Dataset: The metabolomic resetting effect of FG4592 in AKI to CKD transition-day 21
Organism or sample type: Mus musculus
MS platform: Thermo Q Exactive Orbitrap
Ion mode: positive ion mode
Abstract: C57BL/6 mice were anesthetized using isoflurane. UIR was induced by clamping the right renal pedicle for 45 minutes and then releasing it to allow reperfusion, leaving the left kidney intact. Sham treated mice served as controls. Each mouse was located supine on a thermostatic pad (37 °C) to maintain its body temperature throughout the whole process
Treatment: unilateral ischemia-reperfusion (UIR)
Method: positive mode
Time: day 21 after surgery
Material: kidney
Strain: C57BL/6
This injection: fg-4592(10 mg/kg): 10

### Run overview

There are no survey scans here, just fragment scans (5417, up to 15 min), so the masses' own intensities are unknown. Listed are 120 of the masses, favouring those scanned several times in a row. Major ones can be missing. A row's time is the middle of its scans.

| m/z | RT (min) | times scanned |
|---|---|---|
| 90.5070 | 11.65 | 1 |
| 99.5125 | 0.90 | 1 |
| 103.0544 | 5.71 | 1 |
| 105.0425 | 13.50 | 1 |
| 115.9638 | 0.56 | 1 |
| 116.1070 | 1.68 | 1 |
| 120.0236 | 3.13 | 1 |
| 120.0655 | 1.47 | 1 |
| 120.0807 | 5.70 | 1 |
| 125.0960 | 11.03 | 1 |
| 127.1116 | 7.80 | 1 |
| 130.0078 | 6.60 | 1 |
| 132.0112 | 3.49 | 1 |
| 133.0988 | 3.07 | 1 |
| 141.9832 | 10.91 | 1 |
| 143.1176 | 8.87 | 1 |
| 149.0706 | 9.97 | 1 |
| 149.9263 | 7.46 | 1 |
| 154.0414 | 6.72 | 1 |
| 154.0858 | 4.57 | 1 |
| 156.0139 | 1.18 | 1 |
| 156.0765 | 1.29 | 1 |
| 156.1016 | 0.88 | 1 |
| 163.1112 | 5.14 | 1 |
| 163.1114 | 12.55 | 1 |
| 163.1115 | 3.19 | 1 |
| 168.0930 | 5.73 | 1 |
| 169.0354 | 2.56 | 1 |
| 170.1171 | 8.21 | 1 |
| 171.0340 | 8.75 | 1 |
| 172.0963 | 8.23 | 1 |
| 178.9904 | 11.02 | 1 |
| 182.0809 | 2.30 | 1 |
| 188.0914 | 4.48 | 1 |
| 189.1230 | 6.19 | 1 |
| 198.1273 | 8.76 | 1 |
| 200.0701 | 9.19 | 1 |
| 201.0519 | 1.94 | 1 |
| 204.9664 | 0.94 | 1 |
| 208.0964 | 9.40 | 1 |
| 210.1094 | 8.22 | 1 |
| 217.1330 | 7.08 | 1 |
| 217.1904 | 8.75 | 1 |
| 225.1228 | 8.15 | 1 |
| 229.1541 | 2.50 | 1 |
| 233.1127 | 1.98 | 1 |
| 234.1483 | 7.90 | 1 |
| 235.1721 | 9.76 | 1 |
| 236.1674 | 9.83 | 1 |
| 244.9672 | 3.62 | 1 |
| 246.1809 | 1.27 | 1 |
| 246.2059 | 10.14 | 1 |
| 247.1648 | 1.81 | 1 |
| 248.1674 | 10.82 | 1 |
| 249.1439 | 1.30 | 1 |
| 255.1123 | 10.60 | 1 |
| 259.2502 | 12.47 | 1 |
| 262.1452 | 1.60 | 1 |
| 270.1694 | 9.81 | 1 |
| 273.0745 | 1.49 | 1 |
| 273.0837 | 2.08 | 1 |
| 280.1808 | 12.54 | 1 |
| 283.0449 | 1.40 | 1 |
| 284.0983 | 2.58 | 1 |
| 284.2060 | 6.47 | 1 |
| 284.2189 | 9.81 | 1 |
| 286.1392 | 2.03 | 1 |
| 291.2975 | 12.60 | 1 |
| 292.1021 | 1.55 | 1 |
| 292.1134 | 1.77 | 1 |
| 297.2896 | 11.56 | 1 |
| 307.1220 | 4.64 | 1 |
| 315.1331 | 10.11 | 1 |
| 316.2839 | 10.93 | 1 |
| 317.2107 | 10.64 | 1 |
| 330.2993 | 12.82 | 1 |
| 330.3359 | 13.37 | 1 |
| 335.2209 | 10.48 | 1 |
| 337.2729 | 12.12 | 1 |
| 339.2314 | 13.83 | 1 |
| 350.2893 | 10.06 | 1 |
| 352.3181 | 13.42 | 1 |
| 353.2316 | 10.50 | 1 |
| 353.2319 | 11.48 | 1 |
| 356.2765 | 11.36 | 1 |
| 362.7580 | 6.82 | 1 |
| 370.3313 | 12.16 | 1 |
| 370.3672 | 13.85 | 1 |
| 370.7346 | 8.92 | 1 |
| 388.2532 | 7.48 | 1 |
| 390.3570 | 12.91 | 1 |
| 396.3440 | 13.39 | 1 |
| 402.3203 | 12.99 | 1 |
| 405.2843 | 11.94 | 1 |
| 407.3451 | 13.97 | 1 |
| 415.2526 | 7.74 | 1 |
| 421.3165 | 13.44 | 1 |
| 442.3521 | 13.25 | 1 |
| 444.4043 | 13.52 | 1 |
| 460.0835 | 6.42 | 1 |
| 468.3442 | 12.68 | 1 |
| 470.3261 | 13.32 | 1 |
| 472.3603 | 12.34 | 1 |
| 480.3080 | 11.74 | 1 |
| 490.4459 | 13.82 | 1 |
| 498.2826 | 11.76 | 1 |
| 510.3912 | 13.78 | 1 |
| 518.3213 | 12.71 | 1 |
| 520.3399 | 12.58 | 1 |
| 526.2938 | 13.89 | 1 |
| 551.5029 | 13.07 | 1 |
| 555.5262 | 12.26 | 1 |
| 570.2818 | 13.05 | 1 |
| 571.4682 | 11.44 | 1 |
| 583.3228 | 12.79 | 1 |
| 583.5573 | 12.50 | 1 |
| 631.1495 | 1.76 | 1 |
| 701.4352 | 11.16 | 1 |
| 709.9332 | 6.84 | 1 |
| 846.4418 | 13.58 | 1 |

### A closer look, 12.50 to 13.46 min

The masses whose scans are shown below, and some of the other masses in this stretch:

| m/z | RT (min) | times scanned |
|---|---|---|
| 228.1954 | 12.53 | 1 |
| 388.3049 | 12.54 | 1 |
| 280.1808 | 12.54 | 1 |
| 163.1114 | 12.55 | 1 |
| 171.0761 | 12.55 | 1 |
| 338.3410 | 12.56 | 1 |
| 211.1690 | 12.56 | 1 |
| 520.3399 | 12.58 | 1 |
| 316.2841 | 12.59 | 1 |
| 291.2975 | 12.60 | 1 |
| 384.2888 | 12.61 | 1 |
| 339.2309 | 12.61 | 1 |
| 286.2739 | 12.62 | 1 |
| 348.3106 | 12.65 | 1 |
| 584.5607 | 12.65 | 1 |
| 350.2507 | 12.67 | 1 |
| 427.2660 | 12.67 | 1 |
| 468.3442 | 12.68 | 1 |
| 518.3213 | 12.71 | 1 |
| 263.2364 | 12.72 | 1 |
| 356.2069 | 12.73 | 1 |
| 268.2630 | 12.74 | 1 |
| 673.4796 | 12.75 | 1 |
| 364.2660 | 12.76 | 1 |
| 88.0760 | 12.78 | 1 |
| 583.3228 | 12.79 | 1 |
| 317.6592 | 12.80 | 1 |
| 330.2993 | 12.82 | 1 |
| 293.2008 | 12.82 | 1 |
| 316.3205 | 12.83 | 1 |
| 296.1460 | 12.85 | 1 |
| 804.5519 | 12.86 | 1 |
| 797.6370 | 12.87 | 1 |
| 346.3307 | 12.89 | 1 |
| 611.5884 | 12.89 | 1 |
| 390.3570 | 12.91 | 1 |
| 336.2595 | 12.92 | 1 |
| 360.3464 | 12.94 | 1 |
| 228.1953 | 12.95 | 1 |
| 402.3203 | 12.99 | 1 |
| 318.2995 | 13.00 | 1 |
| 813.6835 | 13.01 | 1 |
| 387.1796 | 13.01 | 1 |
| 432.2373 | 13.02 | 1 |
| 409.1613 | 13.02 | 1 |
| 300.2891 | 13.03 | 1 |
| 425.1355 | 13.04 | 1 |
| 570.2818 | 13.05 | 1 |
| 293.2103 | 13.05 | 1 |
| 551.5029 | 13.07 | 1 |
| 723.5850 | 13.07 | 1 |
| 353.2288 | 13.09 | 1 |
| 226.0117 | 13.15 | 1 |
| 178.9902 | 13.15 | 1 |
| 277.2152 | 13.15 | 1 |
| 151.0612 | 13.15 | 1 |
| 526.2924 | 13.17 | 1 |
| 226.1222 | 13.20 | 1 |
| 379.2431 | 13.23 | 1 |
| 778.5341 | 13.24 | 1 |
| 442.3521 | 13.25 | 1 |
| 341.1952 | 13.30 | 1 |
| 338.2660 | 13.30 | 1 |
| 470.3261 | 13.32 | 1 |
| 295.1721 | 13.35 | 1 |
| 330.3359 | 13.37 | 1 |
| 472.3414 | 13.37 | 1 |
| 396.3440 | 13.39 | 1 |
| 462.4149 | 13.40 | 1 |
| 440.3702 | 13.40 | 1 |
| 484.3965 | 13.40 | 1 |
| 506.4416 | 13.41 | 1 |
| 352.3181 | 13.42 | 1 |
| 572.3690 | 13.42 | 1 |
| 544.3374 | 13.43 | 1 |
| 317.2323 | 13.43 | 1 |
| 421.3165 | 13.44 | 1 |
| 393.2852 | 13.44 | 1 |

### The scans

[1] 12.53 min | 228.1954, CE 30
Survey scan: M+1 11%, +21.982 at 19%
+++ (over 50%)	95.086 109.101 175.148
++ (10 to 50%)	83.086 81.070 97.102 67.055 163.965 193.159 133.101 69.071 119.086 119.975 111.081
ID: Composition C13H26NO2+; not identified further.
Assigned peaks: 67.055 C5H7+; 69.071 C5H9+; 81.070 C6H9+; 83.086 C6H11+; 95.086 C7H11+; 97.102 C7H13+; 109.101 C8H13+; 111.081 C7H11O+; 119.086 C9H11+; 133.101 C10H13+; 175.148 C13H19+ (2 H2O + NH3 lost); 193.159 C13H21O+ (H2O + NH3 lost)

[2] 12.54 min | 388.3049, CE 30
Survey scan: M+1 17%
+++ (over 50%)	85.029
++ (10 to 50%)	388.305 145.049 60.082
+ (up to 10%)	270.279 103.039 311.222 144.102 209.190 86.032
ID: CAR 14:0;O, C21H41NO5, [M+H]+; acylcarnitine by its class-specific fragments.
Assigned peaks: 60.082 C3H10N+; 85.029 C4H5O2+; 103.039 C4H7O3+; 145.049 C6H9O4+; 270.279 C17H36NO+; 388.305 C21H42NO5+ precursor

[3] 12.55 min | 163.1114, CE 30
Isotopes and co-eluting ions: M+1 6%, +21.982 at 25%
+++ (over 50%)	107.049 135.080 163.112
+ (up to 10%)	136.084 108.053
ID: Composition C11H15O+; not identified further.
Assigned peaks: 107.049 C7H7O+ (C4H8 lost); 135.080 C9H11O+ (C2H4 lost); 163.112 C11H15O+ precursor
Structure candidates for C11H16O2 [M+H-H2O]+, most likely first: 1-(4-ethoxyphenyl)propan-1-ol, CCOc1ccc(C(O)CC)cc1 18%; something else 82%

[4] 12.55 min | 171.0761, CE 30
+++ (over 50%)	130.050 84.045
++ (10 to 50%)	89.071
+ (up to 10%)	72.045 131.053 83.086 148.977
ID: Composition C7H11N2O3+; not identified further.
Assigned peaks: 72.045 C3H6NO+ (C4H5NO2 lost); 84.045 C4H6NO+ (C3H5NO2 lost); 89.071 C3H9N2O+ (C4H2O2 lost); 130.050 C5H8NO3+ (C2H3N lost)

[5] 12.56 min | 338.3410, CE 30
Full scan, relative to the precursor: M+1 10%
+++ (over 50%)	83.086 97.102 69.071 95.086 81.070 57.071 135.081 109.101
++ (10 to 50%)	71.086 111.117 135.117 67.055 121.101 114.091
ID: Composition C22H44NO+; not identified further. Class: Fatty Acyls.
Assigned peaks: 57.071 C4H9+; 67.055 C5H7+; 69.071 C5H9+; 71.086 C5H11+; 81.070 C6H9+; 83.086 C6H11+; 95.086 C7H11+; 97.102 C7H13+; 109.101 C8H13+; 111.117 C8H15+; 114.091 C6H12NO+; 121.101 C9H13+; 135.117 C10H15+

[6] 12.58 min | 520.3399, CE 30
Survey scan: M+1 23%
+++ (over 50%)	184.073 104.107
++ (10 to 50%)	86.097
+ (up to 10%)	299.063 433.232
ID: [M+H]+ of LPC 18:2, C26H50NO7P (rule-based lipid annotation).
Assigned peaks: 86.097 C5H12N+; 104.107 C5H14NO+; 184.073 C5H15NO4P+

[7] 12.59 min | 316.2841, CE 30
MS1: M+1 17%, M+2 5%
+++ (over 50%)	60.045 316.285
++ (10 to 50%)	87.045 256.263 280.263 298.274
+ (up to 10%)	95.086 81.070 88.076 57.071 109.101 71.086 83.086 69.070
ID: Ion C18H38NO3+, likely [M+H]+ of C18H37NO3; structure open.
Assigned peaks: 57.071 C4H9+; 60.045 C2H6NO+; 81.070 C6H9+; 87.045 C4H7O2+; 88.076 C4H10NO+; 95.086 C7H11+; 109.101 C8H13+; 256.263 C16H34NO+ (C2H4O2 lost); 280.263 C18H34NO+ (2 H2O lost); 298.274 C18H36NO2+ (H2O lost); 316.285 C18H38NO3+ precursor

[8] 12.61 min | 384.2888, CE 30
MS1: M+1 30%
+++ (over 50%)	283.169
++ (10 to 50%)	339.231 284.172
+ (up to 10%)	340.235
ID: Composition C25H38NO2+; not identified further. Class: Benzene and substituted derivatives.
Assigned peaks: 283.169 C19H23O2+; 339.231 C23H31O2+ (C2H7N lost)

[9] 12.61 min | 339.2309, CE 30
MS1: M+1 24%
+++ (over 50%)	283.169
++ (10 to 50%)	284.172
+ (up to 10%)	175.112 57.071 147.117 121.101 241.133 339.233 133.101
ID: Composition C23H31O2+; not identified further.
Assigned peaks: 57.071 C4H9+; 147.117 C11H15+; 175.112 C12H15O+; 283.169 C19H23O2+ (C4H8 lost); 339.233 C23H31O2+ precursor

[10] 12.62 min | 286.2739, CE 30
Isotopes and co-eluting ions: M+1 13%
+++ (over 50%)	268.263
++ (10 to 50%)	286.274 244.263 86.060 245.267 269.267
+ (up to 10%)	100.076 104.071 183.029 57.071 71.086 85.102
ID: Ion C17H36NO2+, likely [M+H]+ of C17H35NO2; structure open.
Assigned peaks: 57.071 C4H9+; 71.086 C5H11+; 86.060 C4H8NO+; 100.076 C5H10NO+; 104.071 C4H10NO2+; 244.263 C15H34NO+ (C2H2O lost); 268.263 C17H34NO+ (H2O lost); 286.274 C17H36NO2+ precursor

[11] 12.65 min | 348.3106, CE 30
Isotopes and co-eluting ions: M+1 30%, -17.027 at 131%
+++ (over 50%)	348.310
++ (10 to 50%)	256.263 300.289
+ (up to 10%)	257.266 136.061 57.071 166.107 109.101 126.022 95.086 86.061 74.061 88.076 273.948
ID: Composition C19H42NO4+; not identified further.
Assigned peaks: 57.071 C4H9+; 74.061 C3H8NO+; 86.061 C4H8NO+; 88.076 C4H10NO+; 95.086 C7H11+; 109.101 C8H13+; 136.061 C4H10NO4+; 166.107 C6H16NO4+; 256.263 C16H34NO+ (C3H8O3 lost); 300.289 C18H38NO2+ (CH4O2 lost); 348.310 C19H42NO4+ precursor

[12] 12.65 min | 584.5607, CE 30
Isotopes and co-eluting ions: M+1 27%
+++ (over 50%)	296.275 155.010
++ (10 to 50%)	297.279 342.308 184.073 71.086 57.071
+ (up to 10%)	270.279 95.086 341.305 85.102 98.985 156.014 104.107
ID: Small ions: 104.107 C5H14NO+, 95.086 C7H11+, 85.102 C6H13+, 71.086 C5H11+, 57.071 C4H9+. No confident formula. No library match.

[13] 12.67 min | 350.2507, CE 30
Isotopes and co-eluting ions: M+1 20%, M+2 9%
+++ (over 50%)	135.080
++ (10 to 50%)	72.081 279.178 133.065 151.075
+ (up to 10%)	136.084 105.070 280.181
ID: Candidate ion formulas, none certain: C21H36NOS+, score 0.67. The first would be C21H35NOS as [M+H]+. If C21H36NOS+: assigned ions: 279.178 C17H27OS+, 135.080 C9H11O+, 133.065 C9H9O+, 72.081 C4H10N+. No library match.

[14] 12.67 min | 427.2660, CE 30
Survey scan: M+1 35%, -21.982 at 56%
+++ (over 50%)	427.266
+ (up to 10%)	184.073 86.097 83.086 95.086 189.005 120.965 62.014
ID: Small ions: 95.086 C7H11+, 86.097 C5H12N+, 83.086 C6H11+. No confident formula. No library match.

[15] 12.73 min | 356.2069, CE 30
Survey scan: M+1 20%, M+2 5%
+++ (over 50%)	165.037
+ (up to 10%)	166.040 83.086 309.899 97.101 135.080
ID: Candidate ion formulas, none certain: C19H34NOS2+, score 0.28. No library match.

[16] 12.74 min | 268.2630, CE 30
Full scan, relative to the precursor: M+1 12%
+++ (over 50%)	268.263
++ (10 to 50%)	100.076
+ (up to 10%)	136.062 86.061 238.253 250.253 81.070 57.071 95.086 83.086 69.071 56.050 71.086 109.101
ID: Composition C17H34NO+; not identified further. A better scan would help confirm this.
Assigned peaks: 56.050 C3H6N+; 57.071 C4H9+; 69.071 C5H9+; 71.086 C5H11+; 81.070 C6H9+; 83.086 C6H11+; 86.061 C4H8NO+; 95.086 C7H11+; 100.076 C5H10NO+; 109.101 C8H13+; 238.253 C16H32N+ (CH2O lost); 250.253 C17H32N+ (H2O lost); 268.263 C17H34NO+ precursor

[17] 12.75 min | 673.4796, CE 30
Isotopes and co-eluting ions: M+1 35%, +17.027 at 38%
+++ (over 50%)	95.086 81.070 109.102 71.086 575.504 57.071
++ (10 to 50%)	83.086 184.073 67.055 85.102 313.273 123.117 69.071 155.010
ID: Losses from the precursor: H3PO4 to 575.504. Candidate ion formulas, none certain: C37H70O8P+, score 0.89. The first would be C37H69O8P as [M+H]+. If C37H70O8P+: fragments: 575.504 C37H67O4+, 155.010 C3H8O5P+, 123.117 C9H15+, 109.102 C8H13+, 95.086 C7H11+, 85.102 C6H13+, 83.086 C6H11+, 81.070 C6H9+, 71.086 C5H11+, 69.071 C5H9+, 67.055 C5H7+, 57.071 C4H9+. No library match.

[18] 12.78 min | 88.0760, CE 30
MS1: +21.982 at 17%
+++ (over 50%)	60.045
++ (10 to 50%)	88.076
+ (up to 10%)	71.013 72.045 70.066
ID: Ion C4H10NO+, likely [M+H]+ of C4H9NO; structure open.
Assigned peaks: 60.045 C2H6NO+ (C2H4 lost); 70.066 C4H8N+ (H2O lost); 72.045 C3H6NO+ (CH4 lost); 88.076 C4H10NO+ precursor
Structure candidates for C4H9NO [M+H]+, most likely first: N-ethylacetamide, CCNC(C)=O 37%; Butyramide, CCCC(N)=O 8%; something else 55%

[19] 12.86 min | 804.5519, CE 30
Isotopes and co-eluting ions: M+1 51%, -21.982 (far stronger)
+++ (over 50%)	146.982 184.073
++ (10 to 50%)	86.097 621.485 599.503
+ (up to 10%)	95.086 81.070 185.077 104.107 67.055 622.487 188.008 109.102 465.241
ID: Ion C44H80NNaO8P+, likely [M+Na]+ of C44H80NO8P; structure open. Class: Glycerophospholipids.
Assigned peaks: 67.055 C5H7+; 81.070 C6H9+; 86.097 C5H12N+; 95.086 C7H11+; 104.107 C5H14NO+; 146.982 C2H5NaO4P+

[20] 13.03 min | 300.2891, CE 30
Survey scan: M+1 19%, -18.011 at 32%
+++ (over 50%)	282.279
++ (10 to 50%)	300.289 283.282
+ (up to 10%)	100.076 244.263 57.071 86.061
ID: A weak lead: SPB 18:1;O2, C18H37NO2, [M+H]+.
Assigned peaks: 100.076 C5H10NO+; 282.279 C18H36NO+ (H2O lost); 300.289 C18H38NO2+ precursor

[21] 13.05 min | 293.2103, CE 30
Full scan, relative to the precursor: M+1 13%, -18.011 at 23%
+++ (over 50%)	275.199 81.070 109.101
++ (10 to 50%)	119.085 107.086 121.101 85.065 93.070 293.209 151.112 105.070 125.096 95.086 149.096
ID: Composition C18H29O3+; not identified further.
Assigned peaks: 81.070 C6H9+; 85.065 C5H9O+; 93.070 C7H9+; 95.086 C7H11+; 105.070 C8H9+; 107.086 C8H11+; 109.101 C8H13+; 119.085 C9H11+; 121.101 C9H13+; 125.096 C8H13O+; 149.096 C10H13O+; 151.112 C10H15O+; 293.209 C18H29O3+ precursor

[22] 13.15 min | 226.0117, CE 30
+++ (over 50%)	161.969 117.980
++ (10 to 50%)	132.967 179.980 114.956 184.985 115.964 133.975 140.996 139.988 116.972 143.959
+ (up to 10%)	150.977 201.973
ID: Reads as inorganic or metal-containing ion.

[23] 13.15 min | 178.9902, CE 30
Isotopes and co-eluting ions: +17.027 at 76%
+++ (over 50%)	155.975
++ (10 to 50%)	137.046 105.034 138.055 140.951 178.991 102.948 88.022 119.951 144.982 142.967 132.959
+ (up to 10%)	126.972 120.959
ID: Reads as inorganic or metal-containing ion.

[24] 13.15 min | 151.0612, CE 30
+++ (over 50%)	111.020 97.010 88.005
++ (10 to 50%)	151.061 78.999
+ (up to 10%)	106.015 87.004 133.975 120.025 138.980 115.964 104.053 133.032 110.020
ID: Tentative composition C6H7N4O+. This spectrum alone may not be enough to confirm it. Much of the strong signal is not assigned to this ion.

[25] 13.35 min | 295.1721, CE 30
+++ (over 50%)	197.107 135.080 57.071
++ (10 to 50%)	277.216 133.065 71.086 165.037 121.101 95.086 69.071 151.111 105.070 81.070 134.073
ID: Small ions: 121.101 C9H13+, 105.070 C8H9+, 95.086 C7H11+, 81.070 C6H9+, 71.086 C5H11+, 69.071 C5H9+, 57.071 C4H9+. No confident formula. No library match. The spectrum may be mixed.

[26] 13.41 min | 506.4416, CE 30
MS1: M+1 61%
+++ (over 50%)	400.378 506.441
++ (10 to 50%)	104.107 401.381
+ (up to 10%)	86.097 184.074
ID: Small ions: 104.107 C5H14NO+, 86.097 C5H12N+. Commonly read as 104.107 (choline), though other structures fit. Candidate ion formulas, none certain: C28H60NO6+, score 0.76. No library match.

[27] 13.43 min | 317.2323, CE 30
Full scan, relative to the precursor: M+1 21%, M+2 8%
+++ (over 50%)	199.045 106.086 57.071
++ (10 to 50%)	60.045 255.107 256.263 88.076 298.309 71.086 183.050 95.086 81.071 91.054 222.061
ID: Small ions: 106.086 C4H12NO2+, 95.086 C7H11+, 91.054 C7H7+, 88.076 C4H10NO+, 81.071 C6H9+, 71.086 C5H11+, 60.045 C2H6NO+, 57.071 C4H9+. No confident formula. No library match.

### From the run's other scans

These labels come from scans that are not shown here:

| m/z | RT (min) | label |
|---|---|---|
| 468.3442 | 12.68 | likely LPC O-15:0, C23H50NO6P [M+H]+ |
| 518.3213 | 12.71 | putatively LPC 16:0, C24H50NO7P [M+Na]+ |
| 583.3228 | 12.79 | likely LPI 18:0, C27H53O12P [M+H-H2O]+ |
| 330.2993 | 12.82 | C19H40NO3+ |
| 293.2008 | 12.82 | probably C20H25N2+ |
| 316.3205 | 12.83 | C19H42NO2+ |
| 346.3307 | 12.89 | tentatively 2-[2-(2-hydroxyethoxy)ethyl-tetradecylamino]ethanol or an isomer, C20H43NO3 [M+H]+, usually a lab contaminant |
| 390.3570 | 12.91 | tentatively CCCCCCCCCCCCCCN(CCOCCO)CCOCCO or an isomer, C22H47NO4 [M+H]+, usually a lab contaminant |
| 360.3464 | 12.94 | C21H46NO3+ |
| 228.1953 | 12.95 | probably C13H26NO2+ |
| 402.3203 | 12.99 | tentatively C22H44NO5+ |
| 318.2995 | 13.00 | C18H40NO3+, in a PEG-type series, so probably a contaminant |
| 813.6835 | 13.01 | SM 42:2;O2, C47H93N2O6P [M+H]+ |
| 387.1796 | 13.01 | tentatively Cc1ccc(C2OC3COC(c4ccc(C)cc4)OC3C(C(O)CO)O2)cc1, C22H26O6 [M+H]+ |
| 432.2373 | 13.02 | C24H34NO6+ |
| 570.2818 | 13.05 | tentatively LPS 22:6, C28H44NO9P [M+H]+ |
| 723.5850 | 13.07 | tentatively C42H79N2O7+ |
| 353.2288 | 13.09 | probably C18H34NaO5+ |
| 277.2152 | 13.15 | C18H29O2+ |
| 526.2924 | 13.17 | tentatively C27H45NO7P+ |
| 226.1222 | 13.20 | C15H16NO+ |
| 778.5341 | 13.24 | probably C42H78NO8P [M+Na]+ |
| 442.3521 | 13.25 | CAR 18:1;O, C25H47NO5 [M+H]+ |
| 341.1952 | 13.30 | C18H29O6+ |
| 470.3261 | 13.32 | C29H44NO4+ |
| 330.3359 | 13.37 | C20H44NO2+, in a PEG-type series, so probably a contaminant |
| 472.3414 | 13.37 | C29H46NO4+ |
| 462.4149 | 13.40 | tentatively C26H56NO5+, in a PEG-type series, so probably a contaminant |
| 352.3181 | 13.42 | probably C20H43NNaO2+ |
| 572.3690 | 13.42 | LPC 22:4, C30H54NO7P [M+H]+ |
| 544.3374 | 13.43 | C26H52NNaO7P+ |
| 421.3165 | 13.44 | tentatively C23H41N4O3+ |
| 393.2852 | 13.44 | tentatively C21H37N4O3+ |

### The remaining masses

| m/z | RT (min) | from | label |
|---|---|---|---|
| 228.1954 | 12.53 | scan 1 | C13H26NO2+ |
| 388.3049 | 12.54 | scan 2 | CAR 14:0;O, C21H41NO5 [M+H]+ |
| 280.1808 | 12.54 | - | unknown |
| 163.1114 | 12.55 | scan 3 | C11H15O+ |
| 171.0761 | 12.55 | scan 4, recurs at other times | C7H11N2O3+ (perhaps background, or a peak's tail) |
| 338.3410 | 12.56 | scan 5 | C22H44NO+ |
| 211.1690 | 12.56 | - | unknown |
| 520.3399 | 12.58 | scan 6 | LPC 18:2, C26H50NO7P [M+H]+ |
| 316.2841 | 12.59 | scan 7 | probably C18H37NO3 [M+H]+ |
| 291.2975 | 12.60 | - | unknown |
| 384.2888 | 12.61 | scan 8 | C25H38NO2+ |
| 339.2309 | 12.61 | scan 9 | C23H31O2+ |
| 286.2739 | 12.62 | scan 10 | probably C17H35NO2 [M+H]+ |
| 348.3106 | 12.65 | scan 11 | C19H42NO4+ |
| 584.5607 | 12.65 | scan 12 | unknown |
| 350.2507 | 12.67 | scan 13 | unknown |
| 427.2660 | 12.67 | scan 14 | unknown |
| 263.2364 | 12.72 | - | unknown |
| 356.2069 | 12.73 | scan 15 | unknown |
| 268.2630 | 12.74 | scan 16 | probably C17H34NO+ |
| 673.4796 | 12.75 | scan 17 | unknown |
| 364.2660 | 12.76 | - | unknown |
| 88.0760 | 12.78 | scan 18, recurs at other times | probably C4H9NO [M+H]+ (perhaps background, or a peak's tail) |
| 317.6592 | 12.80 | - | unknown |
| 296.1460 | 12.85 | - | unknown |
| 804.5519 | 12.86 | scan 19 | probably C44H80NO8P [M+Na]+ |
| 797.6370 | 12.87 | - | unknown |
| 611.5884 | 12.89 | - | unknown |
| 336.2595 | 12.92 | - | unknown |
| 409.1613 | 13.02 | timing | probably [M+Na]+ of the molecule that gives 387.1796 (C22H26O6) |
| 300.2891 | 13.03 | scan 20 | tentatively SPB 18:1;O2, C18H37NO2 [M+H]+ |
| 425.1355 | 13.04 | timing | probably [M+K]+ of the molecule that gives 387.1796 (C22H26O6) |
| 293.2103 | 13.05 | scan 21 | C18H29O3+ |
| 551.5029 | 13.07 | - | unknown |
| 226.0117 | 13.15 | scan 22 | probably an inorganic or metal-containing ion |
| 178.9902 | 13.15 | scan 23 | probably an inorganic or metal-containing ion |
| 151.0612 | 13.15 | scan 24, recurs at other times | tentatively C6H7N4O+ (the spectrum may be mixed) (perhaps background, or a peak's tail) |
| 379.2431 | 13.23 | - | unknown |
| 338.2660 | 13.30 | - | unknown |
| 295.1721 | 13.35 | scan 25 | unknown |
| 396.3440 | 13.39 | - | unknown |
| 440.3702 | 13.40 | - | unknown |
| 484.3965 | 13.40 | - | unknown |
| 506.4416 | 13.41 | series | likely an ethoxylated polymer, one of a series with steps of C2H4O |
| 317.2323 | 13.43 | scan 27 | unknown |

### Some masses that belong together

- At 13.01 min, 3 masses probably come from one molecule, tentatively Cc1ccc(C2OC3COC(c4ccc(C)cc4)OC3C(C(O)CO)O2)cc1 (C22H26O6): 387.1796 [M+H]+, 409.1613 [M+Na]+ and 425.1355 [M+K]+.